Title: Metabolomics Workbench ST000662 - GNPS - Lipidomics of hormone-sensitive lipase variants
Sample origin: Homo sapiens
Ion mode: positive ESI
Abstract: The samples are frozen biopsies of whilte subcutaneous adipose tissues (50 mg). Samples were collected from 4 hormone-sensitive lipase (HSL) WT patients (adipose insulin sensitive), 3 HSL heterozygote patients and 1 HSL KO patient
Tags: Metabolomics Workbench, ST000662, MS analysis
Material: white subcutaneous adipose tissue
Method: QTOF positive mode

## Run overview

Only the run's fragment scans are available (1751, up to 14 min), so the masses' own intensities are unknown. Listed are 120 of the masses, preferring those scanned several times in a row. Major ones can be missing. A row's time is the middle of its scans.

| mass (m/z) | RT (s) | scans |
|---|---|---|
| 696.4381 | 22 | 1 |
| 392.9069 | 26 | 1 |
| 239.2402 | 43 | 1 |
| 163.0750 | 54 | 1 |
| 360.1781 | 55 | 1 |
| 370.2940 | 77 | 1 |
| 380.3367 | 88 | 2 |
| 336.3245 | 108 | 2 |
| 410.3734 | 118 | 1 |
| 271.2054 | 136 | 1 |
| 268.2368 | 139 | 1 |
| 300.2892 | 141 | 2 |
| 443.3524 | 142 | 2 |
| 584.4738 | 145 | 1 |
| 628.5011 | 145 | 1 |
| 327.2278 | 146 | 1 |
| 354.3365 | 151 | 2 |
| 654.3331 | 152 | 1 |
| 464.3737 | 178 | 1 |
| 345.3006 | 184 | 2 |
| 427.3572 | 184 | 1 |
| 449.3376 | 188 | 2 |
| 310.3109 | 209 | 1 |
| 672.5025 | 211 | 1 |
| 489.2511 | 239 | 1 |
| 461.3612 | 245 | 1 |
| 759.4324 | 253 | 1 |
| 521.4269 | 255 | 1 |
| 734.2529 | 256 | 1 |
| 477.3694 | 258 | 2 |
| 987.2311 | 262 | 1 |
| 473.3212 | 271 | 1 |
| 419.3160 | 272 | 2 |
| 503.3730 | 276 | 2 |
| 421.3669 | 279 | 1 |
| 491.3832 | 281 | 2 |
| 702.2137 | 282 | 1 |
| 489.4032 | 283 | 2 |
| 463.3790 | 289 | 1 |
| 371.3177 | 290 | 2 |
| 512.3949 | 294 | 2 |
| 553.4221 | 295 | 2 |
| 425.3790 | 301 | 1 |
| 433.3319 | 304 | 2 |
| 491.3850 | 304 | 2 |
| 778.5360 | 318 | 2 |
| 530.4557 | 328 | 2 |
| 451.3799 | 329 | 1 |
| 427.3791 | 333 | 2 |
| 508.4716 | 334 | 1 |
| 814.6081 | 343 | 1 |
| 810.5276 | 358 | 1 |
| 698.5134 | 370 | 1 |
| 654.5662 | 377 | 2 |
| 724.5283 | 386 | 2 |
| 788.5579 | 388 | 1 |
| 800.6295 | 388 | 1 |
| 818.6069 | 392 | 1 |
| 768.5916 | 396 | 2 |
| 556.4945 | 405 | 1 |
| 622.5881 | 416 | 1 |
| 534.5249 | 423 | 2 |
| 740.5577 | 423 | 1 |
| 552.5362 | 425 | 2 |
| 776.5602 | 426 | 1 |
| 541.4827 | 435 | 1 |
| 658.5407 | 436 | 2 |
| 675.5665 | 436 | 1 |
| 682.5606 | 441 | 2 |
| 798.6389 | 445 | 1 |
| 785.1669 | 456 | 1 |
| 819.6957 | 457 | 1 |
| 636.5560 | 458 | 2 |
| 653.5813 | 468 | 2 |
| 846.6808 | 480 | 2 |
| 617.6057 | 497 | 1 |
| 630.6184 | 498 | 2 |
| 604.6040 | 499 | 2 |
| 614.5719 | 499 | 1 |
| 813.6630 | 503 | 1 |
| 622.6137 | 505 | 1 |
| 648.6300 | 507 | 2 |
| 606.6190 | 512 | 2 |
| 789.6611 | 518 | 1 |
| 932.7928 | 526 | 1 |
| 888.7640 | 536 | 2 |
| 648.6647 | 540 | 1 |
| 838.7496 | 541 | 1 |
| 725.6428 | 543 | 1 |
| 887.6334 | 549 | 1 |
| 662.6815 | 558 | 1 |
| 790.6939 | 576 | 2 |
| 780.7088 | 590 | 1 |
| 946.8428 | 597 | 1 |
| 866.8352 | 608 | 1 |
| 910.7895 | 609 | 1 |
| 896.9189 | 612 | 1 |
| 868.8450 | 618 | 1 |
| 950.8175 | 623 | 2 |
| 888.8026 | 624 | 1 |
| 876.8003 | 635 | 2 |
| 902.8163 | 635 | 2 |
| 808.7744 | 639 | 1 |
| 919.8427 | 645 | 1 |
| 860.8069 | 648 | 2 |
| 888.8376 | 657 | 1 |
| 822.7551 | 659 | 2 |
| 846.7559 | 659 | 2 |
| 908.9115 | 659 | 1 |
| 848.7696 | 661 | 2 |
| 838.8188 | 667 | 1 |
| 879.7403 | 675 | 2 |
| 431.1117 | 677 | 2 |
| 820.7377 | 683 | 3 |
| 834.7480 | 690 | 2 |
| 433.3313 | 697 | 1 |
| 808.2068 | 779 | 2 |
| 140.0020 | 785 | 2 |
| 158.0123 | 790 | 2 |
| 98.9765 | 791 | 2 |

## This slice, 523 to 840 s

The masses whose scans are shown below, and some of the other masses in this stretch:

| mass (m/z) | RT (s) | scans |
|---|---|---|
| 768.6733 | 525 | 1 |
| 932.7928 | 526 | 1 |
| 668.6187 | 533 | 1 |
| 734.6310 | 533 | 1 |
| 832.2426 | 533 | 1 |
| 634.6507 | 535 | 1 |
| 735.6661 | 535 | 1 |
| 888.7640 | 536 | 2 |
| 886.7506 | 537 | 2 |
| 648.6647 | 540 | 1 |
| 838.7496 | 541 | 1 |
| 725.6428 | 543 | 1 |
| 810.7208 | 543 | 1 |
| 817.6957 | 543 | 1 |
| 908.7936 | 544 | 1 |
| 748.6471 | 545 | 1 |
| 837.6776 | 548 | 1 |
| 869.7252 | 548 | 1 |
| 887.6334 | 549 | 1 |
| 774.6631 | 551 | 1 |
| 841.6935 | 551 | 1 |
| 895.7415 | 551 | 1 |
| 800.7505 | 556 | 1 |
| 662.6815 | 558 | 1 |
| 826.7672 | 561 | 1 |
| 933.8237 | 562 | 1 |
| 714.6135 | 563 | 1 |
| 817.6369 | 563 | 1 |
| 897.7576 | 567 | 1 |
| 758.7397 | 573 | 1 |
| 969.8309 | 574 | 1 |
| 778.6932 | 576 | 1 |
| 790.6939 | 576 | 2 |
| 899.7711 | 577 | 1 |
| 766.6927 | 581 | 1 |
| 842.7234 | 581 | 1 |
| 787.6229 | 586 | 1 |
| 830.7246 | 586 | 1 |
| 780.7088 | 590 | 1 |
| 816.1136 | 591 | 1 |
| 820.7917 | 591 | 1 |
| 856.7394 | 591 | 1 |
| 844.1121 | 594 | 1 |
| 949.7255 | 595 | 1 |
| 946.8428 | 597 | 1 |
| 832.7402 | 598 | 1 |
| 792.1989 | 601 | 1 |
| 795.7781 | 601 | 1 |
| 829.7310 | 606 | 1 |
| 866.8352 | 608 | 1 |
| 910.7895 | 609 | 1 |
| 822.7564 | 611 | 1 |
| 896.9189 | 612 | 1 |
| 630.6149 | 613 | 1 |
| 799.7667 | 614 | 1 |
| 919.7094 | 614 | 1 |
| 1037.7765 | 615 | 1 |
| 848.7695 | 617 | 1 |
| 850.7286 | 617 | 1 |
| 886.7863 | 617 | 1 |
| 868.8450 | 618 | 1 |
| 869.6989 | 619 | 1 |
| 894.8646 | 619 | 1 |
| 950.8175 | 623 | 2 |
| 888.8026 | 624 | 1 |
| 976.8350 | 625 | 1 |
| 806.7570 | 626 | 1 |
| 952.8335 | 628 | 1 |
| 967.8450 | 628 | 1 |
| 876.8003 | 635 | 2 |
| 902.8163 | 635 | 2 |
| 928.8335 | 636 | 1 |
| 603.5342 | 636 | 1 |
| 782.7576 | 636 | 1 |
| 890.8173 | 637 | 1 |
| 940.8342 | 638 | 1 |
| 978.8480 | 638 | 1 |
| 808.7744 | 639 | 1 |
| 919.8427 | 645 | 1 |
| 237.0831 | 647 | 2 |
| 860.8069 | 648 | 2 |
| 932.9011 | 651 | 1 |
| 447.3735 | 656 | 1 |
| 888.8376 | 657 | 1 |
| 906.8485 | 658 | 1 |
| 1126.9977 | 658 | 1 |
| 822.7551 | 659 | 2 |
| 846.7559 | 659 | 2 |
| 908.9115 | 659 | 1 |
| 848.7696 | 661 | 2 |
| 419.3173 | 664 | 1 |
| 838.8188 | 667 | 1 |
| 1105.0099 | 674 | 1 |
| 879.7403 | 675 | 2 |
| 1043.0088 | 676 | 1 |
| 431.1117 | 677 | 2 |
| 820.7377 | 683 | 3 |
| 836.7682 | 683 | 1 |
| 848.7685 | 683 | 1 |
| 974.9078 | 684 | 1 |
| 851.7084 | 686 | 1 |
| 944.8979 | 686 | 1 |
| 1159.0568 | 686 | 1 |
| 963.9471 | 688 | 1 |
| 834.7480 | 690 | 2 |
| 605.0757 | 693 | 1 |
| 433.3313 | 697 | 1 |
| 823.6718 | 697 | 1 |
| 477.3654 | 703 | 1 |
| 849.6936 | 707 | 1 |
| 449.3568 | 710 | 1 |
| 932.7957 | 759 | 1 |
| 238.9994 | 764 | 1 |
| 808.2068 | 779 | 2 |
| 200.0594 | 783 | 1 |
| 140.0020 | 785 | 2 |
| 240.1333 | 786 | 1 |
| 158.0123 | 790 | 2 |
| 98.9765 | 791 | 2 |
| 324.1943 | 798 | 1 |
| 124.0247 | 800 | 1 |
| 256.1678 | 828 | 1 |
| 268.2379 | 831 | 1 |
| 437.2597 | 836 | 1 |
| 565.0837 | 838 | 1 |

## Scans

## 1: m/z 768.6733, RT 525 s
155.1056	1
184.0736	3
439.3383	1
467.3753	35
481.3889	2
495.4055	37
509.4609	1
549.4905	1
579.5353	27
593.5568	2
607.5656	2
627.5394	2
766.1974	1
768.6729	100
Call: No formula scored well. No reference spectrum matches. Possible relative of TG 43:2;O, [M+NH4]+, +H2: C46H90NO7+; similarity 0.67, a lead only.

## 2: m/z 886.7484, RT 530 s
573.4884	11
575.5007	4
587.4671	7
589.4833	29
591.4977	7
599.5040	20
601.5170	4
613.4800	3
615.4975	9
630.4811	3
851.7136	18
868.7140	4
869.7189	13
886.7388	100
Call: Precursor loses NH3 to 869.7189, H2O + NH3 to 851.7136. No formula scored well. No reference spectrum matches.

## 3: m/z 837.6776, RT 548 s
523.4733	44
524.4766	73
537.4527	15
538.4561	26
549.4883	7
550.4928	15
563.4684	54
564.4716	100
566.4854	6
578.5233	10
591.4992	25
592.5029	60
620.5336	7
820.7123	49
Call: Ion formula probably C53H90NO6+. What was isolated is the M+1 isotope of that ion.

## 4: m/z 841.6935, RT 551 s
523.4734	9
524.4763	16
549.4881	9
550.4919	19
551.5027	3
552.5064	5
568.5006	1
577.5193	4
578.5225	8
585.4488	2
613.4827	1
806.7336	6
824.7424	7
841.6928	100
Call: Ion formula probably C51H94NaO7+.

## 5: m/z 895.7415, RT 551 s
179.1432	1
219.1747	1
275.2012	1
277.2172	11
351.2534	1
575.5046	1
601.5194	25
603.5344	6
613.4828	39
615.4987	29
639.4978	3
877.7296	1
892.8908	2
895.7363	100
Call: Ion formula probably C55H100NaO7+.

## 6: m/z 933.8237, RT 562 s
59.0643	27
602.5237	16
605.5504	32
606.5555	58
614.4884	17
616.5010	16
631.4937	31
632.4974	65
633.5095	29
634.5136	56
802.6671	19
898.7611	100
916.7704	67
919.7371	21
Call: Composition C57H109N2O7+; not identified further. This ion alone may not settle the call.

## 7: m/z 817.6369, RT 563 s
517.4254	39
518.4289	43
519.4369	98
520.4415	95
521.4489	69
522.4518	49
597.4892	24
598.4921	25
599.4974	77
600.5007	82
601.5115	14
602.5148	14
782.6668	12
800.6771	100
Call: Ion formula probably C51H86NaO6+. This ion alone may not settle the call.

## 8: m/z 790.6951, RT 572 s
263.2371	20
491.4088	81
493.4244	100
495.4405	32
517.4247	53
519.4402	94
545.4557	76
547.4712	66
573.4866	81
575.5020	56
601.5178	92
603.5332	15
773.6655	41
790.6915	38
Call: Peaks explained: 601.5178 C39H69O4+, 573.4866 C37H65O4+, 545.4557 C35H61O4+, 519.4402 C33H59O4+, 493.4244 C31H57O4+, 491.4088 C31H55O4+. Level 3: TG 46:3 | C49H88O6 | [M+NH4]+. Only the total of carbons and double bonds is known.

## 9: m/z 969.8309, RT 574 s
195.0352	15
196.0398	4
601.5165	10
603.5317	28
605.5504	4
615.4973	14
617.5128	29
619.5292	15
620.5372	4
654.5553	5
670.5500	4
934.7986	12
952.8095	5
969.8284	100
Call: Precursor loses NH3 to 952.8095, H2O + NH3 to 934.7986. No formula scored well. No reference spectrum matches.

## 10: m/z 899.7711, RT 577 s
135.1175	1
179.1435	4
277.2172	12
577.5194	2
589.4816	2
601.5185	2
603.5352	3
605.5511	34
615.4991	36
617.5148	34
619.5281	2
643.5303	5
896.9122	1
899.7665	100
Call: Ion formula probably C57H103O7+.

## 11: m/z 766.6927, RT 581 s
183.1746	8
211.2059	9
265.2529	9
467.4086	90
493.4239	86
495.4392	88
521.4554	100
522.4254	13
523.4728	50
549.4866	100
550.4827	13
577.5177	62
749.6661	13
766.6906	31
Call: Fragment formulas: 549.4866 C35H65O4+, 521.4554 C33H61O4+. [M+NH4]+ of TG 44:1, C47H88O6 (rule-based lipid annotation).

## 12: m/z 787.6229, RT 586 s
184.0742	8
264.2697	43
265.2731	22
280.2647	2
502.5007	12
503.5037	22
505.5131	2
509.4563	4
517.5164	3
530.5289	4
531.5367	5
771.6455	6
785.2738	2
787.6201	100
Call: Comes out with scan 11, and the two masses fit one molecule, C47H88O6, as [M+NH4]+ there and [M+K]+ here. That would make the ion C47H88KO6+.

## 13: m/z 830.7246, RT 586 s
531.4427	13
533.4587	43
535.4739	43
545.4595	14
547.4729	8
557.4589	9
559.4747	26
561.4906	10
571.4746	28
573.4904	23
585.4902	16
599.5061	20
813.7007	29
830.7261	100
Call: Assigned product ions: 813.7007 C52H93O6+, 571.4746 C37H63O4+, 535.4739 C34H63O4+, 533.4587 C34H61O4+. triacylglycerol; TG 49:4; C52H92O6; [M+NH4]+.

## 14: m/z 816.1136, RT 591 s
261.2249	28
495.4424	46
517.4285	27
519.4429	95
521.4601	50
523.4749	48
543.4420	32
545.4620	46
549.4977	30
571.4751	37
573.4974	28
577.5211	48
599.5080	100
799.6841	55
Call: No formula scored well. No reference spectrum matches.

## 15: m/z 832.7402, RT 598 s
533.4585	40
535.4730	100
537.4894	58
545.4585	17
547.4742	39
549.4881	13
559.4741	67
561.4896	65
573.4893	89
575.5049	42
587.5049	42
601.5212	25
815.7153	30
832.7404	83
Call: Fragment formulas: 573.4893 C37H65O4+, 535.4730 C34H63O4+. Lipid: TG 49:3 (C52H94O6, [M+NH4]+).

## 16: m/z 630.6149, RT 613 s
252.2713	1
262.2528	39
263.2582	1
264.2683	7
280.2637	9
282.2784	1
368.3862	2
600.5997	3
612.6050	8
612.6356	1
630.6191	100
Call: Precursor loses H2O to 612.6050. Assigned product ions: 612.6050 C42H78NO+, 280.2637 C18H34NO+, 264.2683 C18H34N+, 262.2528 C18H32N+. A weak lead: Cer 42:2;O2, C42H81NO3, [M+H-H2O]+. Estimated probability 0.64.

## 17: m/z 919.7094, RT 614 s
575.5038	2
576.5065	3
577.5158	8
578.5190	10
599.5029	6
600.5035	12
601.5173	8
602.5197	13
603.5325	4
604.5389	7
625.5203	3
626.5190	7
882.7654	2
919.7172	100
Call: Ion formula probably C57H100KO6+.

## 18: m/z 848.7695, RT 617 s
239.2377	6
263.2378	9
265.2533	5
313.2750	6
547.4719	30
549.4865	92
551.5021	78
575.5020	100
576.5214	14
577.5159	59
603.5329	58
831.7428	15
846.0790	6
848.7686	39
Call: Peaks explained: 575.5020 C37H67O4+, 549.4865 C35H65O4+. [M+NH4]+ of TG 50:2, C53H98O6 (rule-based lipid annotation).

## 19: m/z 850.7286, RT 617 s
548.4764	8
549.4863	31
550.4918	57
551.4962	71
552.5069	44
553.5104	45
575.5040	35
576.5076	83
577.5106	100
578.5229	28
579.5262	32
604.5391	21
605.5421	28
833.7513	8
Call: Assigned product ions: 575.5040 C37H67O4+, 549.4863 C35H65O4+. Ion formula probably C55H96NO5+. Estimated probability 0.59.

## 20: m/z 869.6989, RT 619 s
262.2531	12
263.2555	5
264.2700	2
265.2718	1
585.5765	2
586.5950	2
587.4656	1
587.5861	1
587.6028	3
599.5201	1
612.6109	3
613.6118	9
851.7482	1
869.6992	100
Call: Appears at about the same time as scan 18, and the two masses fit one molecule, C53H98O6, as [M+NH4]+ there and [M+K]+ here. The ion is then C53H98KO6+.

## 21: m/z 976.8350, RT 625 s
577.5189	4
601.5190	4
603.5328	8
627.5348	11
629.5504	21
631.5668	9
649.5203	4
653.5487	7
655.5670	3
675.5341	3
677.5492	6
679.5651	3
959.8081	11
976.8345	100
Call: Fragments: 959.8081 C63H107O6+, 629.5504 C41H73O4+, 627.5348 C41H71O4+. triacylglycerol; TG 60:8; C63H106O6; [M+NH4]+.

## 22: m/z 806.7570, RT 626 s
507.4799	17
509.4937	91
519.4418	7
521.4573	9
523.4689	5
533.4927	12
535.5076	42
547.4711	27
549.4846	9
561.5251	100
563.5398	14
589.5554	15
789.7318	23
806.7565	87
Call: Assigned ions: 789.7318 C51H97O5+, 589.5554 C39H73O3+, 561.5251 C37H69O3+, 535.5076 C35H67O3+, 509.4937 C33H65O3+, 507.4799 C33H63O3+. Likely formula C51H96O5 ([M+NH4]+, ion C51H100NO5+). Estimated probability 0.97. Class: Glycerolipids.

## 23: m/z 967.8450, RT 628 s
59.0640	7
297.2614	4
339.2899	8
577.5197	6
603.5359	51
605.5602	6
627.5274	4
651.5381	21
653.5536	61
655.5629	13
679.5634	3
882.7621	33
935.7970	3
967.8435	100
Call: Composition C61H111N2O6+; not identified further. This ion alone may not settle the call. Estimated probability 0.95.

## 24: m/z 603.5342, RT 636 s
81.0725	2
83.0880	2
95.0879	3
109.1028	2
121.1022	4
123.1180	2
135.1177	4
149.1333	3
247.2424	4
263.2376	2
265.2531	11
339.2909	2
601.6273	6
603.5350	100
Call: Peaks explained: 265.2531 C18H33O+, 247.2424 C18H31+, 135.1177 C10H15+, 121.1022 C9H13+. Ion formula probably C39H71O4+. Estimated probability 0.76. Class: Glycerolipids.

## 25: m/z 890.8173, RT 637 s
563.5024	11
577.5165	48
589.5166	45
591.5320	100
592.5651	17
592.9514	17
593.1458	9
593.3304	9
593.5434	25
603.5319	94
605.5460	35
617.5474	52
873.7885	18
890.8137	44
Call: Fragment formulas: 617.5474 C40H73O4+, 603.5319 C39H71O4+, 591.5320 C38H71O4+. Composition C56H108NO6+; not identified further. Estimated probability 1.00. Class: Glycerolipids.

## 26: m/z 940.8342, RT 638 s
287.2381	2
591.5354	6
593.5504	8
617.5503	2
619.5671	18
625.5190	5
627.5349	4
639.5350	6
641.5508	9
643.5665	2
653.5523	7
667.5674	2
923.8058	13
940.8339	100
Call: Peaks explained: 923.8058 C60H107O6+, 619.5671 C40H75O4+. triacylglycerol; TG 57:5; C60H106O6; [M+NH4]+.

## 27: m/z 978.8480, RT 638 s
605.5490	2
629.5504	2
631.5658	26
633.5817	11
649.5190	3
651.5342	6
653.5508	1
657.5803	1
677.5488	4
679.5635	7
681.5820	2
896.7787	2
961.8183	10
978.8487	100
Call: Fragment formulas: 961.8183 C63H109O6+, 679.5635 C45H75O4+, 677.5488 C45H73O4+, 651.5342 C43H71O4+, 633.5817 C41H77O4+, 631.5658 C41H75O4+. [M+NH4]+ of TG 60:7, C63H108O6 (rule-based lipid annotation). Sum composition; the individual chains are not resolved.

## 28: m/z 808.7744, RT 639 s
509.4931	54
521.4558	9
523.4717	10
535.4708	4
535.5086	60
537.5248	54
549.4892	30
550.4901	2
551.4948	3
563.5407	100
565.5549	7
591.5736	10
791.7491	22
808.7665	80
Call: Assigned product ions: 563.5407 C37H71O3+, 537.5248 C35H69O3+, 535.5086 C35H67O3+, 523.4717 C33H63O4+, 509.4931 C33H65O3+. Tentative: TG O-48:1 (C51H98O5, [M+NH4]+). Sum composition; the individual chains are not resolved. Compound class: ether triacylglycerol.

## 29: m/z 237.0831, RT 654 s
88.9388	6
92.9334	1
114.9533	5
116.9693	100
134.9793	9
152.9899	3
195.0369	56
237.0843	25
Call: Likely inorganic or metal-containing ion. Estimated probability 0.93.

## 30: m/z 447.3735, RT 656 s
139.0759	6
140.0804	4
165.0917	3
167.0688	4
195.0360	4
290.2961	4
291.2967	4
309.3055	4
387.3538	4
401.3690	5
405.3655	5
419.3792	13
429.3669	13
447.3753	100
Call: Precursor loses CO to 419.3792, C2H2O to 405.3655, CH2O2 to 401.3690, C2H4O2 to 387.3538. Ion formula probably C29H49O3+. What was isolated is the M+2 isotope of that ion.

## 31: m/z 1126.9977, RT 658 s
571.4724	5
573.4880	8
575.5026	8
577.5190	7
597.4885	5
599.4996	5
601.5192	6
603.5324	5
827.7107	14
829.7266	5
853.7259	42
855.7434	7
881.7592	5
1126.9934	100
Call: Ion formula probably C71H132NO8+. Estimated probability 0.67. Class: Glycerolipids.

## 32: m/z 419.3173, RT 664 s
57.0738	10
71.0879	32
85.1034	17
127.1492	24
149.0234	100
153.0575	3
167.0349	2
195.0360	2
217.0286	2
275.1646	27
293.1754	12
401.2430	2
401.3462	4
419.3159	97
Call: Assigned ions: 293.1754 C17H25O4+, 275.1646 C17H23O3+, 149.0234 C8H5O3+, 127.1492 C9H19+. Likely Diisononyl phthalate, CC(C)CCCCCCOC(=O)c1ccccc1C(=O)OCCCCCCC(C)C or a close isomer (C26H42O4, [M+H]+). Estimated probability 0.88. Class: Benzene and substituted derivatives.
Candidates for C26H42O4 [M+H]+, with the chance of each: 38% Diisononyl phthalate, CC(C)CCCCCCOC(=O)c1ccccc1C(=O)OCCCCCCC(C)C; 8% Bis(3,5,5-trimethylhexyl) phthalate, CC(CCOC(=O)c1ccccc1C(=O)OCCC(C)CC(C)(C)C)CC(C)(C)C; 54% other

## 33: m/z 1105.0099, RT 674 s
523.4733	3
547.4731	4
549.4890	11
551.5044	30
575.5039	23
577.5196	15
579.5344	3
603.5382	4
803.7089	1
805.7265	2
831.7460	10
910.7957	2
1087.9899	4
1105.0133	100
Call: Precursor loses NH3 to 1087.9899. Composition C69H134NO8+; not identified further.

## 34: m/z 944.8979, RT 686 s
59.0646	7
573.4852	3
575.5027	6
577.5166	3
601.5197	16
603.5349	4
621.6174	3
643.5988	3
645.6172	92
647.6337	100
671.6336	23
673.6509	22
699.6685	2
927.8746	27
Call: Precursor loses NH3 to 927.8746. Ion formula probably C61H118NO5+.

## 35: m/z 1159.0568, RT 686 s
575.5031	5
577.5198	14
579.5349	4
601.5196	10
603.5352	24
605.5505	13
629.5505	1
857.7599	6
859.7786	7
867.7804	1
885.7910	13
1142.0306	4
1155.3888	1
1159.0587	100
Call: Precursor loses NH3 to 1142.0306. Assigned product ions: 1142.0306 C73H137O8+, 885.7910 C57H105O6+, 859.7786 C55H103O6+, 857.7599 C55H101O6+. Composition C73H140NO8+; not identified further.

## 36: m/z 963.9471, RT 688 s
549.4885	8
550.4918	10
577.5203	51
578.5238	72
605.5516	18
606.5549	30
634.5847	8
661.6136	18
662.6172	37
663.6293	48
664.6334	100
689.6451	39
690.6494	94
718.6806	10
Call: Ion formula probably C61H123N2O5+. This ion alone may not settle the call.

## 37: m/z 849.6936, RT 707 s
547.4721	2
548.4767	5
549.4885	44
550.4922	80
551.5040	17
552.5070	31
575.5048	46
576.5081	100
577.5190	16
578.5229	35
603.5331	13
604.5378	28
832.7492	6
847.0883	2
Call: Ion formula probably C53H94NaO6+.

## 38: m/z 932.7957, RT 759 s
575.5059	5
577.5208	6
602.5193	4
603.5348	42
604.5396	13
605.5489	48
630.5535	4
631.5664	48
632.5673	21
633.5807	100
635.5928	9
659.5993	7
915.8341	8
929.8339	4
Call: Fragments: 659.5993 C43H79O4+, 633.5807 C41H77O4+, 631.5664 C41H75O4+, 605.5489 C39H73O4+, 603.5348 C39H71O4+, 577.5208 C37H69O4+. Ion formula probably C57H106NO8+. Estimated probability 0.47.

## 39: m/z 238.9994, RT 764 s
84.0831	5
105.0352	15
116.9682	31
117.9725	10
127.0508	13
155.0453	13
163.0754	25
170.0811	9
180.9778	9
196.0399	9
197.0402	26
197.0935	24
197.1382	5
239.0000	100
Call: No formula scored well. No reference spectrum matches.

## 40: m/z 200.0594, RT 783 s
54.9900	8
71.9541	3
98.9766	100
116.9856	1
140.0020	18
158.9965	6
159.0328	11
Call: Reads as calcium adduct ion (CaC7H14NO3+). Estimated probability 0.58.

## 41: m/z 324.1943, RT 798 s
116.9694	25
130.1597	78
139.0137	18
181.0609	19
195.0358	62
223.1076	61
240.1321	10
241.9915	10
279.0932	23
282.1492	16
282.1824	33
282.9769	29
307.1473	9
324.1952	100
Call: Precursor loses C3H6 to 282.1492. Low-mass fragments fit 130.1597 C8H20N+. No formula scored well. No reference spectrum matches.

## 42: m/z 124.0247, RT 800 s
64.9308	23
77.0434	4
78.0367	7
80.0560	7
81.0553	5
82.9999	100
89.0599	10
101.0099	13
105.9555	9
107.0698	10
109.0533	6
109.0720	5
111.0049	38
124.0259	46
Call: No formula scored well. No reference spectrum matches.

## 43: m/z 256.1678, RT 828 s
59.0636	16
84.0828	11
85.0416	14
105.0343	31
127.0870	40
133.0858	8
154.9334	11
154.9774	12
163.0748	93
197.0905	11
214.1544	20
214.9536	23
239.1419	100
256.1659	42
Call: Precursor loses NH3 to 239.1419. Fragments: 163.0748 C10H11O2+, 127.0870 C6H11N2O+. Ion formula probably C12H22N3O3+.

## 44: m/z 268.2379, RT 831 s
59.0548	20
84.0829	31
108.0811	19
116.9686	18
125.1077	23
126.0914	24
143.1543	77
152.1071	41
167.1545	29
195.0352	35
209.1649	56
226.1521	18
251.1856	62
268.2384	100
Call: Precursor loses C3H9N to 209.1649. Low-mass fragments fit 167.1545 C10H19N2+, 143.1543 C8H19N2+, 125.1077 C7H13N2+, 108.0811 C7H10N+. No formula scored well. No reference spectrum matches.

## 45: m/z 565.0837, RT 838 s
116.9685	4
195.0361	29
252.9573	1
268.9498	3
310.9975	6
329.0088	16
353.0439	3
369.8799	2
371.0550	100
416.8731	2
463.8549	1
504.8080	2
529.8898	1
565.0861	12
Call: Tentative formulas, best first: C16H27N2O16P2+, score 0.13. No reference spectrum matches.

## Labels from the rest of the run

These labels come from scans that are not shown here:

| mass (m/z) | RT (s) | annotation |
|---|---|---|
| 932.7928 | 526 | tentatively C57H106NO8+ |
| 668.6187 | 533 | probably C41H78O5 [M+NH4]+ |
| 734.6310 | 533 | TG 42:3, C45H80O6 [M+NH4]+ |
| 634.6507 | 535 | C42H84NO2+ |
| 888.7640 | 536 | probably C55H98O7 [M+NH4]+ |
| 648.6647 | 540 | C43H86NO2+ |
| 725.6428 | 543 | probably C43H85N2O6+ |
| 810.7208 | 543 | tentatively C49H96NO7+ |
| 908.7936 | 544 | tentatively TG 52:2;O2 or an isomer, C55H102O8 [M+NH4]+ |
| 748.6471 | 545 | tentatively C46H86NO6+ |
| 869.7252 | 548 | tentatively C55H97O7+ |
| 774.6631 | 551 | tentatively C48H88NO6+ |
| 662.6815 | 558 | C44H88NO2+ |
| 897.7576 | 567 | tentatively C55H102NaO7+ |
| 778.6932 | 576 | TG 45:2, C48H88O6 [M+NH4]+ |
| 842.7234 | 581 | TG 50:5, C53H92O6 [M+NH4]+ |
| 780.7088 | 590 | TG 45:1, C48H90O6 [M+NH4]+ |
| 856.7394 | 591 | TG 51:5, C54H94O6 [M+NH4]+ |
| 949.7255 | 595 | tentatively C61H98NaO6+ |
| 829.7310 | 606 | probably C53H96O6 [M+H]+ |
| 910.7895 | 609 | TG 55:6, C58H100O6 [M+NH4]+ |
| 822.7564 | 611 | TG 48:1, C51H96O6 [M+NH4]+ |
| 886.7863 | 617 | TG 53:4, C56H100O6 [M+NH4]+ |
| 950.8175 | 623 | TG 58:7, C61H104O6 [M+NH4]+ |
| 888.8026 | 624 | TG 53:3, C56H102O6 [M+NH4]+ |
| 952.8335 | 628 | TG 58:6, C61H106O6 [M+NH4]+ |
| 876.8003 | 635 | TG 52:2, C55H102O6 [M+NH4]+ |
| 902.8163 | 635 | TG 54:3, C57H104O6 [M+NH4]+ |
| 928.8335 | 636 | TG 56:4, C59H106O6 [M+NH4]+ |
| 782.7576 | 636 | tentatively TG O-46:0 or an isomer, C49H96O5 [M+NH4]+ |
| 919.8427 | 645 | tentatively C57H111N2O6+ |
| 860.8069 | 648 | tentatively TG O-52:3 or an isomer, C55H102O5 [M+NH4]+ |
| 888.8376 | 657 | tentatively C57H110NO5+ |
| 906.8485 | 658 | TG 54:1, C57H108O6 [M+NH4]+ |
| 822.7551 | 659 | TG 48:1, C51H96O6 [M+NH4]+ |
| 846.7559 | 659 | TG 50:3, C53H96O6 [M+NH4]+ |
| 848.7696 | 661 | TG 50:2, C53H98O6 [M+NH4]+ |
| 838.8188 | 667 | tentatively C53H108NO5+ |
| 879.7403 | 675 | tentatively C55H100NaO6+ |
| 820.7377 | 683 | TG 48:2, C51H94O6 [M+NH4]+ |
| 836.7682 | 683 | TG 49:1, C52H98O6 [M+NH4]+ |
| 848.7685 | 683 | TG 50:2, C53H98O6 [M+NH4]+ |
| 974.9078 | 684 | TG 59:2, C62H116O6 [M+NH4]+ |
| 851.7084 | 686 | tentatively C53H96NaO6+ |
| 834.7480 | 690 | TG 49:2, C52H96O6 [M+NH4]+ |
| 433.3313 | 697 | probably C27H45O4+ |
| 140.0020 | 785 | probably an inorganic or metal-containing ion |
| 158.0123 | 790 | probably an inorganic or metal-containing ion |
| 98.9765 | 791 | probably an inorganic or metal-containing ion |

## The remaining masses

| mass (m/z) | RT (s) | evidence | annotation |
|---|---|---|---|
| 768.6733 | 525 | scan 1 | unknown |
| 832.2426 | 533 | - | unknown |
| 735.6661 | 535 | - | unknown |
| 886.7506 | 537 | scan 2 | unknown |
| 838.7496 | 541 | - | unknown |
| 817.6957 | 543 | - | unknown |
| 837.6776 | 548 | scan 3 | perhaps an isotope peak of C53H90NO6+ |
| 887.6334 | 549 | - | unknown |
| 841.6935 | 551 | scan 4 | tentatively C51H94NaO7+ |
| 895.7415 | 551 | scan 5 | tentatively C55H100NaO7+ |
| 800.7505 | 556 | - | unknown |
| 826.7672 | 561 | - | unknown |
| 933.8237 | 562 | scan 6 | probably C57H109N2O7+ |
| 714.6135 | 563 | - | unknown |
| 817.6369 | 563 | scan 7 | tentatively C51H86NaO6+ |
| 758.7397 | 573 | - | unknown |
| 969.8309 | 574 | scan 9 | unknown |
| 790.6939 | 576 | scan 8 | TG 46:3, C49H88O6 [M+NH4]+ |
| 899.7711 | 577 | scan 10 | tentatively C57H103O7+ |
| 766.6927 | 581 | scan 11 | TG 44:1, C47H88O6 [M+NH4]+ |
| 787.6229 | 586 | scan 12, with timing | probably [M+K]+ of the molecule that gives 766.6927 (TG 44:1) |
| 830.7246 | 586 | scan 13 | TG 49:4, C52H92O6 [M+NH4]+ |
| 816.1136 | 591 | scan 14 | unknown |
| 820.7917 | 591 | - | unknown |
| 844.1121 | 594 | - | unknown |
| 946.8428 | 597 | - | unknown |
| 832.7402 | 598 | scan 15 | TG 49:3, C52H94O6 [M+NH4]+ |
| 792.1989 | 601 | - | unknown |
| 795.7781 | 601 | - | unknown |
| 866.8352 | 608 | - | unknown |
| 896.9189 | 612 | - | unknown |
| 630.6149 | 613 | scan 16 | tentatively Cer 42:2;O2, C42H81NO3 [M+H-H2O]+ |
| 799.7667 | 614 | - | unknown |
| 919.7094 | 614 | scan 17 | tentatively C57H100KO6+ |
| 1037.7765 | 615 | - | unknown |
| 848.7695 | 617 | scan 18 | TG 50:2, C53H98O6 [M+NH4]+ |
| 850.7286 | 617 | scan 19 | tentatively C55H96NO5+ |
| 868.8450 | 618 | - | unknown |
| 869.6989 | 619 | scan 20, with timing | probably [M+K]+ of the molecule that gives 848.7695 (TG 50:2) |
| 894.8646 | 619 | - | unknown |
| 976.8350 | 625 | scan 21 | TG 60:8, C63H106O6 [M+NH4]+ |
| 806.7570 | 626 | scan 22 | probably C51H96O5 [M+NH4]+ |
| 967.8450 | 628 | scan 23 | probably C61H111N2O6+ |
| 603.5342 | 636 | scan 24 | tentatively C39H71O4+ |
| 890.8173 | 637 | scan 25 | C56H108NO6+ |
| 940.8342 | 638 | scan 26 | TG 57:5, C60H106O6 [M+NH4]+ |
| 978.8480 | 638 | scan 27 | TG 60:7, C63H108O6 [M+NH4]+ |
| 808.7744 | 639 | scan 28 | tentatively TG O-48:1 or an isomer, C51H98O5 [M+NH4]+ |
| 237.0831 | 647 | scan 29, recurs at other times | probably an inorganic or metal-containing ion (perhaps background, or a peak's tail) |
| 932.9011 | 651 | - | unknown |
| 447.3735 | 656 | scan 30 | perhaps an isotope peak of C29H49O3+ |
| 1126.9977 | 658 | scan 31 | tentatively C71H132NO8+ |
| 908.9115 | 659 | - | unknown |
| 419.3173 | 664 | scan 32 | likely Diisononyl phthalate or an isomer, C26H42O4 [M+H]+, usually a lab contaminant |
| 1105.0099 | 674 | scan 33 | probably C69H134NO8+ |
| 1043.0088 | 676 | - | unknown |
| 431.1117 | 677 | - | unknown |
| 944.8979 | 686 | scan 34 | tentatively C61H118NO5+ |
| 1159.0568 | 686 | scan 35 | probably C73H140NO8+ |
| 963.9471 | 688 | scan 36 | tentatively C61H123N2O5+ |
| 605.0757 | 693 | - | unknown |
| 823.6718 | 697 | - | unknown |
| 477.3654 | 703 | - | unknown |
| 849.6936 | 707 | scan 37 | tentatively C53H94NaO6+ |
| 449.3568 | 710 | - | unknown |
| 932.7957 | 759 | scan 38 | tentatively C57H106NO8+ |
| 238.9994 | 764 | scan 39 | unknown |
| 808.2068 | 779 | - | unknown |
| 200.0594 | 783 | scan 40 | probably a calcium adduct ion |
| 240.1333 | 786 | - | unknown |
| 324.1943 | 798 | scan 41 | unknown |
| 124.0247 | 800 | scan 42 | unknown |
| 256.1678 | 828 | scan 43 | tentatively C12H22N3O3+ |
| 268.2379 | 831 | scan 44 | unknown |
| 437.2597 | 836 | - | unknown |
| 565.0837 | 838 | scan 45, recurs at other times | unknown (perhaps background, or a peak's tail) |

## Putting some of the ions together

- At 581 s, 2 masses probably come from one molecule, TG 44:1 (C47H88O6): 766.6927 [M+NH4]+ and 787.6229 [M+K]+.
- At 617 s, 2 masses probably come from one molecule, TG 50:2 (C53H98O6): 848.7695 [M+NH4]+ and 869.6989 [M+K]+.